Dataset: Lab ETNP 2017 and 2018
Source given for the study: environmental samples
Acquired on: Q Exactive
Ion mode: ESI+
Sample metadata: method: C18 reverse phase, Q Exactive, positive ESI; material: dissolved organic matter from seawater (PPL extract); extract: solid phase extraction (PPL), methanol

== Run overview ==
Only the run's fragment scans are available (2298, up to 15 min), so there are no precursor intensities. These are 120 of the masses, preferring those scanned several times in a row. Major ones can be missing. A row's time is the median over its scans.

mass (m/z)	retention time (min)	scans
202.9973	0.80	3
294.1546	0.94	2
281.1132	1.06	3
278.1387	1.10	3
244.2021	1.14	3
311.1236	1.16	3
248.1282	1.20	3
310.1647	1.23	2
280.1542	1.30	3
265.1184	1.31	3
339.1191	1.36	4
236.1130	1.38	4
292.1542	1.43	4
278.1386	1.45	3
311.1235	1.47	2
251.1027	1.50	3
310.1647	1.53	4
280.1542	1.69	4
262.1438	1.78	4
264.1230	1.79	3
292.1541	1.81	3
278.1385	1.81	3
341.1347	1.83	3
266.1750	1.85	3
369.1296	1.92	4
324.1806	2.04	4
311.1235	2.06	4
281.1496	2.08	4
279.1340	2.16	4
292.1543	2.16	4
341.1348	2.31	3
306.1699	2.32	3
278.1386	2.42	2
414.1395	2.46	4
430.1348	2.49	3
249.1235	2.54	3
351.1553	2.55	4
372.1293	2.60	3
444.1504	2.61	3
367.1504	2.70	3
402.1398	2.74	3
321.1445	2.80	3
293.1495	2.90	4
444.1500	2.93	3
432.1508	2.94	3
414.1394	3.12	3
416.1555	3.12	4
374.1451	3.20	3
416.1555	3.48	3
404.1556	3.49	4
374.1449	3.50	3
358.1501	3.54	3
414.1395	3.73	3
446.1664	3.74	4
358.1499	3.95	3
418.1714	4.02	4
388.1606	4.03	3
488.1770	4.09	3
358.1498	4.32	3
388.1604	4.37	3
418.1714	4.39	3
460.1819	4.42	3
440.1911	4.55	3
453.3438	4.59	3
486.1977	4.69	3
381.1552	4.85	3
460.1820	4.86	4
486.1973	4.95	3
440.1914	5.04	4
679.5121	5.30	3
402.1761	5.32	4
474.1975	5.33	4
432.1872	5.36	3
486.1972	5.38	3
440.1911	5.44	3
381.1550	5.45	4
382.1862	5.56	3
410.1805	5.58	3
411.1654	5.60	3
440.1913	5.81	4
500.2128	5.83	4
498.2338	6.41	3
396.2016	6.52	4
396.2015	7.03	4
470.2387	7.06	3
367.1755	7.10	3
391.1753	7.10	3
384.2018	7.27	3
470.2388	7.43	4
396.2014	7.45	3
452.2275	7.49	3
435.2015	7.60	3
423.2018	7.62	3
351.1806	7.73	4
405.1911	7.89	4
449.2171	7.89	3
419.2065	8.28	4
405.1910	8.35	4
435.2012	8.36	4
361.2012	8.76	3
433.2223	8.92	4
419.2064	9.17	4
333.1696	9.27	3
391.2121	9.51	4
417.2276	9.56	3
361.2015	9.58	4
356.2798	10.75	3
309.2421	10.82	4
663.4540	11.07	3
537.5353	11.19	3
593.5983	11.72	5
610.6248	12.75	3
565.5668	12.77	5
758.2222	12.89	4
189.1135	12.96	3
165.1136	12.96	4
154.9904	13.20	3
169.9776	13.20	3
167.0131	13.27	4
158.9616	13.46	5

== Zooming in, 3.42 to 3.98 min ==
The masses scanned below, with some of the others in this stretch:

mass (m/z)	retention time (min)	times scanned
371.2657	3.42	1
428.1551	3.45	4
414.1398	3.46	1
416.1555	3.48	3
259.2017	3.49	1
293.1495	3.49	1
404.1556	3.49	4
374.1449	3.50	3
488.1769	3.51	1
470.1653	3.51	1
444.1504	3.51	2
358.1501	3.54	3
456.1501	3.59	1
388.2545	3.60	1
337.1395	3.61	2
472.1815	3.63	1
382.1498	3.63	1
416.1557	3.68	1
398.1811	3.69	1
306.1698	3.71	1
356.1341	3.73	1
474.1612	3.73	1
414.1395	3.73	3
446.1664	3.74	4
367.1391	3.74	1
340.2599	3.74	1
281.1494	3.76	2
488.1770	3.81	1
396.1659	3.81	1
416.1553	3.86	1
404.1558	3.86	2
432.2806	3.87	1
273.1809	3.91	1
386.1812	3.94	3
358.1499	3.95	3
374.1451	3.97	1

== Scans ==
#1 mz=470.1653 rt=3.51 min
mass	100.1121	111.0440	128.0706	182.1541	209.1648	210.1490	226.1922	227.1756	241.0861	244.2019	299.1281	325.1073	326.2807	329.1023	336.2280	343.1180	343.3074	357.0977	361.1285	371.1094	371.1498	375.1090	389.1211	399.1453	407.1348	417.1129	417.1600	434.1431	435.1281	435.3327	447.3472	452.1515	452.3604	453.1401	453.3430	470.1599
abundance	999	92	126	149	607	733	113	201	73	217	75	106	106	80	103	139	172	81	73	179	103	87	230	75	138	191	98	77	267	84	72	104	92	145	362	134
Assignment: Best ion formula, uncertain: C21H28NO11+. Estimated probability 0.56.
Peak assignments: 453.1401 C21H25O11+ | 435.1281 C21H23O10+ | 434.1431 C21H24NO9+ | 407.1348 C20H23O9+ | 375.1090 C19H19O8+ | 361.1285 C19H21O7+ | 357.0977 C19H17O7+ | 343.1180 C19H19O6+ | 329.1023 C18H17O6+ | 325.1073 C19H17O5+ | 299.1281 C18H19O4+ | 241.0861 C15H13O3+ | 210.1490 C12H20NO2+ | 182.1541 C11H20NO+ | 128.0706 C6H10NO2+ | 111.0440 C6H7O2+ | 100.1121 C6H14N+

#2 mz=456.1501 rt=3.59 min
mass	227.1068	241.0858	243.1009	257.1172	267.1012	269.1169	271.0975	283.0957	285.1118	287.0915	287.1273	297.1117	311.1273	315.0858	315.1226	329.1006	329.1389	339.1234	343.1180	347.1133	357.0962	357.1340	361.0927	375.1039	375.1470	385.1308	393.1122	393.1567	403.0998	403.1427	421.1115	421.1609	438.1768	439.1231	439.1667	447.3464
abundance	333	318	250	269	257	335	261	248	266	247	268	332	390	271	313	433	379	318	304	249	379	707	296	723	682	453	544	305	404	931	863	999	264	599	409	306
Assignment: Ion formula C20H26NO11+; adduct and structure open. Estimated probability 0.97.
Peak assignments: 439.1231 C20H23O11+ | 421.1115 C20H21O10+ | 361.0927 C18H17O8+ | 357.0962 C19H17O7+ | 347.1133 C18H19O7+ | 343.1180 C19H19O6+ | 329.1389 C19H21O5+ | 329.1006 C18H17O6+ | 315.1226 C18H19O5+ | 315.0858 C17H15O6+ | 311.1273 C19H19O4+ | 297.1117 C18H17O4+ | 287.1273 C17H19O4+ | 287.0915 C16H15O5+ | 285.1118 C17H17O4+ | 283.0957 C17H15O4+ | 271.0975 C16H15O4+ | 269.1169 C17H17O3+ | 267.1012 C17H15O3+ | 257.1172 C16H17O3+ | 243.1009 C15H15O3+ | 241.0858 C15H13O3+ | 227.1068 C15H15O2+

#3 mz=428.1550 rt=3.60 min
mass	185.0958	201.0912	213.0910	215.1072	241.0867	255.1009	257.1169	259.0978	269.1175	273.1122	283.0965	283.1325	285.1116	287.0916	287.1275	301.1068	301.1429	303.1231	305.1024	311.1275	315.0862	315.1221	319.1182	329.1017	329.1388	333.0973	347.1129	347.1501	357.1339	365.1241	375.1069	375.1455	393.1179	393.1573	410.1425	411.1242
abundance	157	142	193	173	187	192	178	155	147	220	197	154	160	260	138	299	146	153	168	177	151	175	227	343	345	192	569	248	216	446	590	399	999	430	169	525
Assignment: C19H26NO10+; most likely C19H22O10 as [M+NH4]+. No structure assigned. Estimated probability 0.89.
Peak assignments: 393.1179 C19H21O9+ | 375.1069 C19H19O8+ | 365.1241 C18H21O8+ | 347.1129 C18H19O7+ | 333.0973 C17H17O7+ | 329.1017 C18H17O6+ | 319.1182 C17H19O6+ | 315.1221 C18H19O5+ | 315.0862 C17H15O6+ | 305.1024 C16H17O6+ | 303.1231 C17H19O5+ | 301.1429 C18H21O4+ | 301.1068 C17H17O5+ | 287.1275 C17H19O4+ | 287.0916 C16H15O5+ | 285.1116 C17H17O4+ | 283.1325 C18H19O3+ | 283.0965 C17H15O4+ | 273.1122 C16H17O4+ | 269.1175 C17H17O3+ | 257.1169 C16H17O3+ | 255.1009 C16H15O3+ | 215.1072 C14H15O2+ | 213.0910 C14H13O2+ | 201.0912 C13H13O2+ | 185.0958 C13H13O+

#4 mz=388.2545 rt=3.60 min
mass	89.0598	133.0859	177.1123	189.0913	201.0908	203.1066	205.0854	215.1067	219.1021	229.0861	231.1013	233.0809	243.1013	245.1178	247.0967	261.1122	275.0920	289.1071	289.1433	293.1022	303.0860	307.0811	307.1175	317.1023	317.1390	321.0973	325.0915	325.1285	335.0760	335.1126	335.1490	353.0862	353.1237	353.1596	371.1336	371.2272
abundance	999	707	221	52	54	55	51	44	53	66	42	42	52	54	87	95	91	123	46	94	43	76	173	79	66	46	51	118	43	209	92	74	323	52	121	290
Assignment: Tentatively Octaethylene glycol, OCCOCCOCCOCCOCCOCCOCCOCCO (C16H34O9, [M+NH4]+). Estimated probability 0.60.
Peak assignments: 371.2272 C16H35O9+ | 205.0854 C12H13O3+ | 203.1066 C13H15O2+ | 201.0908 C13H13O2+ | 189.0913 C12H13O2+ | 177.1123 C8H17O4+ | 133.0859 C6H13O3+ | 89.0598 C4H9O2+
Ranked candidates for C16H34O9 [M+NH4]+: Octaethylene glycol, OCCOCCOCCOCCOCCOCCOCCOCCO, p=0.60 | something else, p=0.40

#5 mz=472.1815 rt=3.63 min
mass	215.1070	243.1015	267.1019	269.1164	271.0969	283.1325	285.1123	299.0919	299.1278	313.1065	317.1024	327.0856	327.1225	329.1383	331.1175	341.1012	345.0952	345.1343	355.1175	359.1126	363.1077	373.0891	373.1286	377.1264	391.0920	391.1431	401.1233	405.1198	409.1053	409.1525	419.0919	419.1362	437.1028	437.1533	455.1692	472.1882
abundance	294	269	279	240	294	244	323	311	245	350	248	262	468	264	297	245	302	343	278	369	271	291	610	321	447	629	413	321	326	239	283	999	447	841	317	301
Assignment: C21H30NO11+; most likely C21H26O11 as [M+NH4]+. No structure assigned.

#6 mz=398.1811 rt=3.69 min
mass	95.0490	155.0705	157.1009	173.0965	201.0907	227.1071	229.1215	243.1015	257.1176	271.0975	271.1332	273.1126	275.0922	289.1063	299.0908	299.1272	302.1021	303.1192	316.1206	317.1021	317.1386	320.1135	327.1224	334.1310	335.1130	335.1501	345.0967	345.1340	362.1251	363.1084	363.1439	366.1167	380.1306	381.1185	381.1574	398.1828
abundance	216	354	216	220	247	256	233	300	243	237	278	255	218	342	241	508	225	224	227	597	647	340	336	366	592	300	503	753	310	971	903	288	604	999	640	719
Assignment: Ion formula C19H28NO8+; adduct and structure open. Estimated probability 1.00.
Peak assignments: 398.1828 precursor | 363.1439 C19H23O7+ | 345.1340 C19H21O6+ | 335.1501 C18H23O6+ | 335.1130 C17H19O7+ | 327.1224 C19H19O5+ | 320.1135 C16H18NO6+ | 317.1386 C18H21O5+ | 317.1021 C17H17O6+ | 302.1021 C16H16NO5+ | 299.1272 C18H19O4+ | 299.0908 C17H15O5+ | 289.1063 C16H17O5+ | 273.1126 C16H17O4+ | 271.1332 C17H19O3+ | 271.0975 C16H15O4+ | 257.1176 C16H17O3+ | 229.1215 C15H17O2+ | 201.0907 C13H13O2+ | 173.0965 C12H13O+ | 157.1009 C12H13+ | 155.0705 C8H11O3+ | 95.0490 C6H7O+

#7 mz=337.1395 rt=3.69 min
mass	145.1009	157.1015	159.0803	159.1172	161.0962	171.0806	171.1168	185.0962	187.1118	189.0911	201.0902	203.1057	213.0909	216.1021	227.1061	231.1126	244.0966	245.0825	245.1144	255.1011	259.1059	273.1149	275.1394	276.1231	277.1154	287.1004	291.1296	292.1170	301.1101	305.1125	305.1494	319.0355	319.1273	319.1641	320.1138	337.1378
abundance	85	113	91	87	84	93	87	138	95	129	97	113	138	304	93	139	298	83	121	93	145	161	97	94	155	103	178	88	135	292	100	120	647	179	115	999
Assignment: Best ion formula, uncertain: C16H21N2O6+. Estimated probability 0.87.
Peak assignments: 337.1378 precursor | 320.1138 C16H18NO6+ | 305.1125 C15H17N2O5+ | 292.1170 C15H18NO5+ | 276.1231 C15H18NO4+ | 275.1394 C15H19N2O3+ | 259.1059 C11H17NO6+• | 245.1144 C10H17N2O5+ | 244.0966 C14H14NO3+ | 231.1126 C13H15N2O2+ | 227.1061 C15H15O2+ | 216.1021 C13H14NO2+ | 213.0909 C14H13O2+ | 201.0902 C13H13O2+ | 189.0911 C12H13O2+ | 187.1118 C13H15O+ | 185.0962 C13H13O+ | 171.1168 C13H15+ | 171.0806 C12H11O+ | 161.0962 C11H13O+ | 159.1172 C12H15+ | 159.0803 C11H11O+ | 157.1015 C12H13+ | 145.1009 C11H13+

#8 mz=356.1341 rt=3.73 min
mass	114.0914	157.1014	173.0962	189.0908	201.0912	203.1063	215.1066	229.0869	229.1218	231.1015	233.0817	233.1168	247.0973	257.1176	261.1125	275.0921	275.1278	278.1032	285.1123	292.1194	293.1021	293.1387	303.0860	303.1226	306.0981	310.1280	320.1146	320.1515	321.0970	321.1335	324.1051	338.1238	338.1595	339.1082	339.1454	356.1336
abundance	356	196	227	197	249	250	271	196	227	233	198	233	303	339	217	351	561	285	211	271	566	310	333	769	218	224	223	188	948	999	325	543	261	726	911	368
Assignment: Ion formula C16H22NO8+; adduct and structure open. Estimated probability 0.94.
Peak assignments: 356.1336 precursor | 339.1082 C16H19O8+ | 338.1238 C16H20NO7+ | 321.0970 C16H17O7+ | 310.1280 C15H20NO6+ | 306.0981 C15H16NO6+ | 303.0860 C16H15O6+ | 293.1021 C15H17O6+ | 278.1032 C14H16NO5+ | 275.0921 C15H15O5+ | 261.1125 C15H17O4+ | 247.0973 C14H15O4+ | 233.1168 C14H17O3+ | 233.0817 C13H13O4+ | 231.1015 C14H15O3+ | 229.1218 C15H17O2+ | 229.0869 C14H13O3+ | 215.1066 C14H15O2+ | 203.1063 C13H15O2+ | 201.0912 C13H13O2+ | 189.0908 C12H13O2+ | 173.0962 C12H13O+ | 157.1014 C12H13+

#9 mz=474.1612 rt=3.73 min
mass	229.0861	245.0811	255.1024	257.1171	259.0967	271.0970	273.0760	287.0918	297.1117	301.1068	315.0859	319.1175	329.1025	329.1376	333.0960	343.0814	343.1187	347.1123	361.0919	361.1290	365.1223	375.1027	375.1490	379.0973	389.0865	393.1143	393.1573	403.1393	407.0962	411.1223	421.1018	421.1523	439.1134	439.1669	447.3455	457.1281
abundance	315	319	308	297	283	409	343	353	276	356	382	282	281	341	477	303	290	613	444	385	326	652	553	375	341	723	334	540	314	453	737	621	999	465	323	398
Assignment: C20H28NO12+; most likely C20H24O12 as [M+NH4]+. No structure assigned. This scan alone may not settle the call. Estimated probability 0.77.
Peak assignments: 407.0962 C19H19O10+ | 389.0865 C19H17O9+ | 365.1223 C18H21O8+ | 361.1290 C19H21O7+ | 361.0919 C18H17O8+ | 347.1123 C18H19O7+ | 343.1187 C19H19O6+ | 343.0814 C18H15O7+ | 333.0960 C17H17O7+ | 329.1376 C19H21O5+ | 329.1025 C18H17O6+ | 319.1175 C17H19O6+ | 315.0859 C17H15O6+ | 301.1068 C17H17O5+ | 297.1117 C18H17O4+ | 259.0967 C15H15O4+ | 257.1171 C16H17O3+ | 255.1024 C16H15O3+ | 245.0811 C14H13O4+ | 229.0861 C14H13O3+

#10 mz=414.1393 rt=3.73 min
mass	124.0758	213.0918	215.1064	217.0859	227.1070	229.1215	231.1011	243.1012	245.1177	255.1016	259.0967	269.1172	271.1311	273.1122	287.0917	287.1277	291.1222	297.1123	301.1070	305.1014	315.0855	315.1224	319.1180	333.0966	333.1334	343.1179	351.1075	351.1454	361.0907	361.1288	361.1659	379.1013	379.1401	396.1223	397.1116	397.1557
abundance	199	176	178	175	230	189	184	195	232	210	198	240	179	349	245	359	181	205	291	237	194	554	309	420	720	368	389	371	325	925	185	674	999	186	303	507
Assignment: C18H24NO10+; most likely C18H20O10 as [M+NH4]+. No structure assigned. Estimated probability 0.91.
Peak assignments: 397.1116 C18H21O10+ | 379.1013 C18H19O9+ | 361.0907 C18H17O8+ | 351.1075 C17H19O8+ | 333.0966 C17H17O7+ | 319.1180 C17H19O6+ | 315.0855 C17H15O6+ | 305.1014 C16H17O6+ | 301.1070 C17H17O5+ | 291.1222 C16H19O5+ | 287.1277 C17H19O4+ | 287.0917 C16H15O5+ | 273.1122 C16H17O4+ | 269.1172 C17H17O3+ | 259.0967 C15H15O4+ | 255.1016 C16H15O3+ | 245.1177 C15H17O3+ | 243.1012 C15H15O3+ | 231.1011 C14H15O3+ | 229.1215 C15H17O2+ | 227.1070 C15H15O2+ | 217.0859 C13H13O3+ | 215.1064 C14H15O2+ | 213.0918 C14H13O2+

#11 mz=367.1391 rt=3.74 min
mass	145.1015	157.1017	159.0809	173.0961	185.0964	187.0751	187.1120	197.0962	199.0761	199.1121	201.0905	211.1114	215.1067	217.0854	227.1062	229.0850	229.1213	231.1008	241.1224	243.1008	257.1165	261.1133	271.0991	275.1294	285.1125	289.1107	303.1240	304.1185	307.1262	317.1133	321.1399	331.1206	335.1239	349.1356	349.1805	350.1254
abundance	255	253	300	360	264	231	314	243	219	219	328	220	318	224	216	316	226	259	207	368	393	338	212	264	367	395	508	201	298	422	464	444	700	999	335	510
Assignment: Losses from the precursor: CH2O2 + H2O to 303.1240, C6H12O6 to 187.0751. Fragments with one fitting formula: 157.1017 C12H13+, 145.1015 C11H13+.

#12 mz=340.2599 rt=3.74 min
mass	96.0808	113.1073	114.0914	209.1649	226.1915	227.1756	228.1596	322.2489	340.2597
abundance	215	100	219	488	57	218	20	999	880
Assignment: Likely O=C1CCCCCNC(=O)CCCCCNC(=O)CCCCCN1 (C18H33N3O3, [M+H]+). Estimated probability 0.75. Likely class: Lactams.
Peak assignments: 340.2597 precursor | 322.2489 C18H32N3O2+ | 227.1756 C12H23N2O2+ | 226.1915 C12H24N3O+ | 209.1649 C12H21N2O+ | 114.0914 C6H12NO+ | 113.1073 C6H13N2+ | 96.0808 C6H10N+
Ranked candidates for C18H33N3O3 [M+H]+: O=C1CCCCCNC(=O)CCCCCNC(=O)CCCCCN1, p=0.75 | something else, p=0.25

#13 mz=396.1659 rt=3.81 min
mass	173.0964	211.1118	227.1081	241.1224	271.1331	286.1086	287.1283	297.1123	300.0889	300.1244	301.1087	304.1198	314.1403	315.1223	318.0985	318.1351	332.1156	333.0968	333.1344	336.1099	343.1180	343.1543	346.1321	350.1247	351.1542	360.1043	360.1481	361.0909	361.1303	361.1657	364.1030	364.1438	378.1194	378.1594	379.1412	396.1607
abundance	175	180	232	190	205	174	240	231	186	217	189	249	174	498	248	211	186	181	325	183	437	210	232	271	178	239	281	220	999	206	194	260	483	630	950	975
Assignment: Losses from the precursor: C2H6O to 350.1247.

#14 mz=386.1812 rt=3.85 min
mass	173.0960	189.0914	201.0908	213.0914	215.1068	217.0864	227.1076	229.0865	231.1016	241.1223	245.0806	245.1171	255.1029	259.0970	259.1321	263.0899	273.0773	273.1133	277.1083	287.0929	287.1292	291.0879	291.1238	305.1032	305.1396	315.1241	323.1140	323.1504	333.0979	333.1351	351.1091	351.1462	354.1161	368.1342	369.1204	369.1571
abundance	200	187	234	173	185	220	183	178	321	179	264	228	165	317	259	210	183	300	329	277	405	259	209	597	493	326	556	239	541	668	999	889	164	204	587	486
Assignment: C18H28NO8+; most likely C18H24O8 as [M+NH4]+. No structure assigned.

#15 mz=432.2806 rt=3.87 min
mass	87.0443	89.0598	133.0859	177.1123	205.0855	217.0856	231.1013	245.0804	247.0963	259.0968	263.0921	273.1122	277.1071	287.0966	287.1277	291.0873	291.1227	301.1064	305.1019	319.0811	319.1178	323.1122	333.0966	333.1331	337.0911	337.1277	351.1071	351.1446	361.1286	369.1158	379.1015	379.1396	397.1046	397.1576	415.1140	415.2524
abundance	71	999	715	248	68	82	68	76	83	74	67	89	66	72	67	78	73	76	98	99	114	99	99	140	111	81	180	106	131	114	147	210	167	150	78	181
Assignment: Likely Nonaethylene glycol, OCCOCCOCCOCCOCCOCCOCCOCCOCCO or a close isomer (C18H38O10, [M+NH4]+). Estimated probability 0.82. Likely class: Organooxygen compounds.
Peak assignments: 415.2524 C18H39O10+ | 231.1013 C14H15O3+ | 217.0856 C13H13O3+ | 205.0855 C12H13O3+ | 177.1123 C8H17O4+ | 133.0859 C6H13O3+ | 89.0598 C4H9O2+ | 87.0443 C4H7O2+
Ranked candidates for C18H38O10 [M+NH4]+: Nonaethylene glycol, OCCOCCOCCOCCOCCOCCOCCOCCOCCO, p=0.45 | something else, p=0.55

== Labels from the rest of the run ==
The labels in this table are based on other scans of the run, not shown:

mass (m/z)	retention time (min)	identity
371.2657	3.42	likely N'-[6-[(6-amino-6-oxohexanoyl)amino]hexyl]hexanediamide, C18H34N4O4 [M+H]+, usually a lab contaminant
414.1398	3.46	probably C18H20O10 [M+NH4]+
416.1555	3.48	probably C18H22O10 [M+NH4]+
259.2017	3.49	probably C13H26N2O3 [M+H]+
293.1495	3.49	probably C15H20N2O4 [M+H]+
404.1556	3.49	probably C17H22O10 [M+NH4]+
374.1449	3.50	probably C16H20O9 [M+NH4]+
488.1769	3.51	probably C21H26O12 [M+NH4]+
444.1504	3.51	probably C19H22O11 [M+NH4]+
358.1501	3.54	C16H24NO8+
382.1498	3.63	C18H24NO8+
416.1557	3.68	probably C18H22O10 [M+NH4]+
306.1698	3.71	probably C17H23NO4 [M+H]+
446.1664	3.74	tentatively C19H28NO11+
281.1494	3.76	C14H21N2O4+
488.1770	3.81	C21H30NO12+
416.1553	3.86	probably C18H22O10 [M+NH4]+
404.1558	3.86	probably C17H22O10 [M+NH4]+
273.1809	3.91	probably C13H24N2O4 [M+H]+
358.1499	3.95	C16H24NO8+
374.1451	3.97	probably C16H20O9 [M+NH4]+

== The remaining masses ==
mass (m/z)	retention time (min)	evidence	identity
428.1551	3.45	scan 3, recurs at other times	probably C19H22O10 [M+NH4]+ (perhaps background, or a peak's tail)
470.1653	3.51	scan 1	tentatively C21H28NO11+
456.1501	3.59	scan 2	C20H26NO11+
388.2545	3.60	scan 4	tentatively Octaethylene glycol, C16H34O9 [M+NH4]+, usually a lab contaminant
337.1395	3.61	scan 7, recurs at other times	tentatively C16H21N2O6+ (perhaps background, or a peak's tail)
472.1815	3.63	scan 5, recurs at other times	probably C21H26O11 [M+NH4]+ (perhaps background, or a peak's tail)
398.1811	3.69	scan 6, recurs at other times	C19H28NO8+ (perhaps background, or a peak's tail)
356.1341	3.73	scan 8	C16H22NO8+
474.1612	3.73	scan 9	probably C20H24O12 [M+NH4]+
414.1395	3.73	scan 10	probably C18H20O10 [M+NH4]+
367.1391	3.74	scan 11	unlabelled
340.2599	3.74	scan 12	likely O=C1CCCCCNC(=O)CCCCCNC(=O)CCCCCN1, C18H33N3O3 [M+H]+, usually a lab contaminant
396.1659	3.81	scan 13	unlabelled
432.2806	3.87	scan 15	likely Nonaethylene glycol or an isomer, C18H38O10 [M+NH4]+, usually a lab contaminant
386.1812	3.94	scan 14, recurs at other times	probably C18H24O8 [M+NH4]+ (perhaps background, or a peak's tail)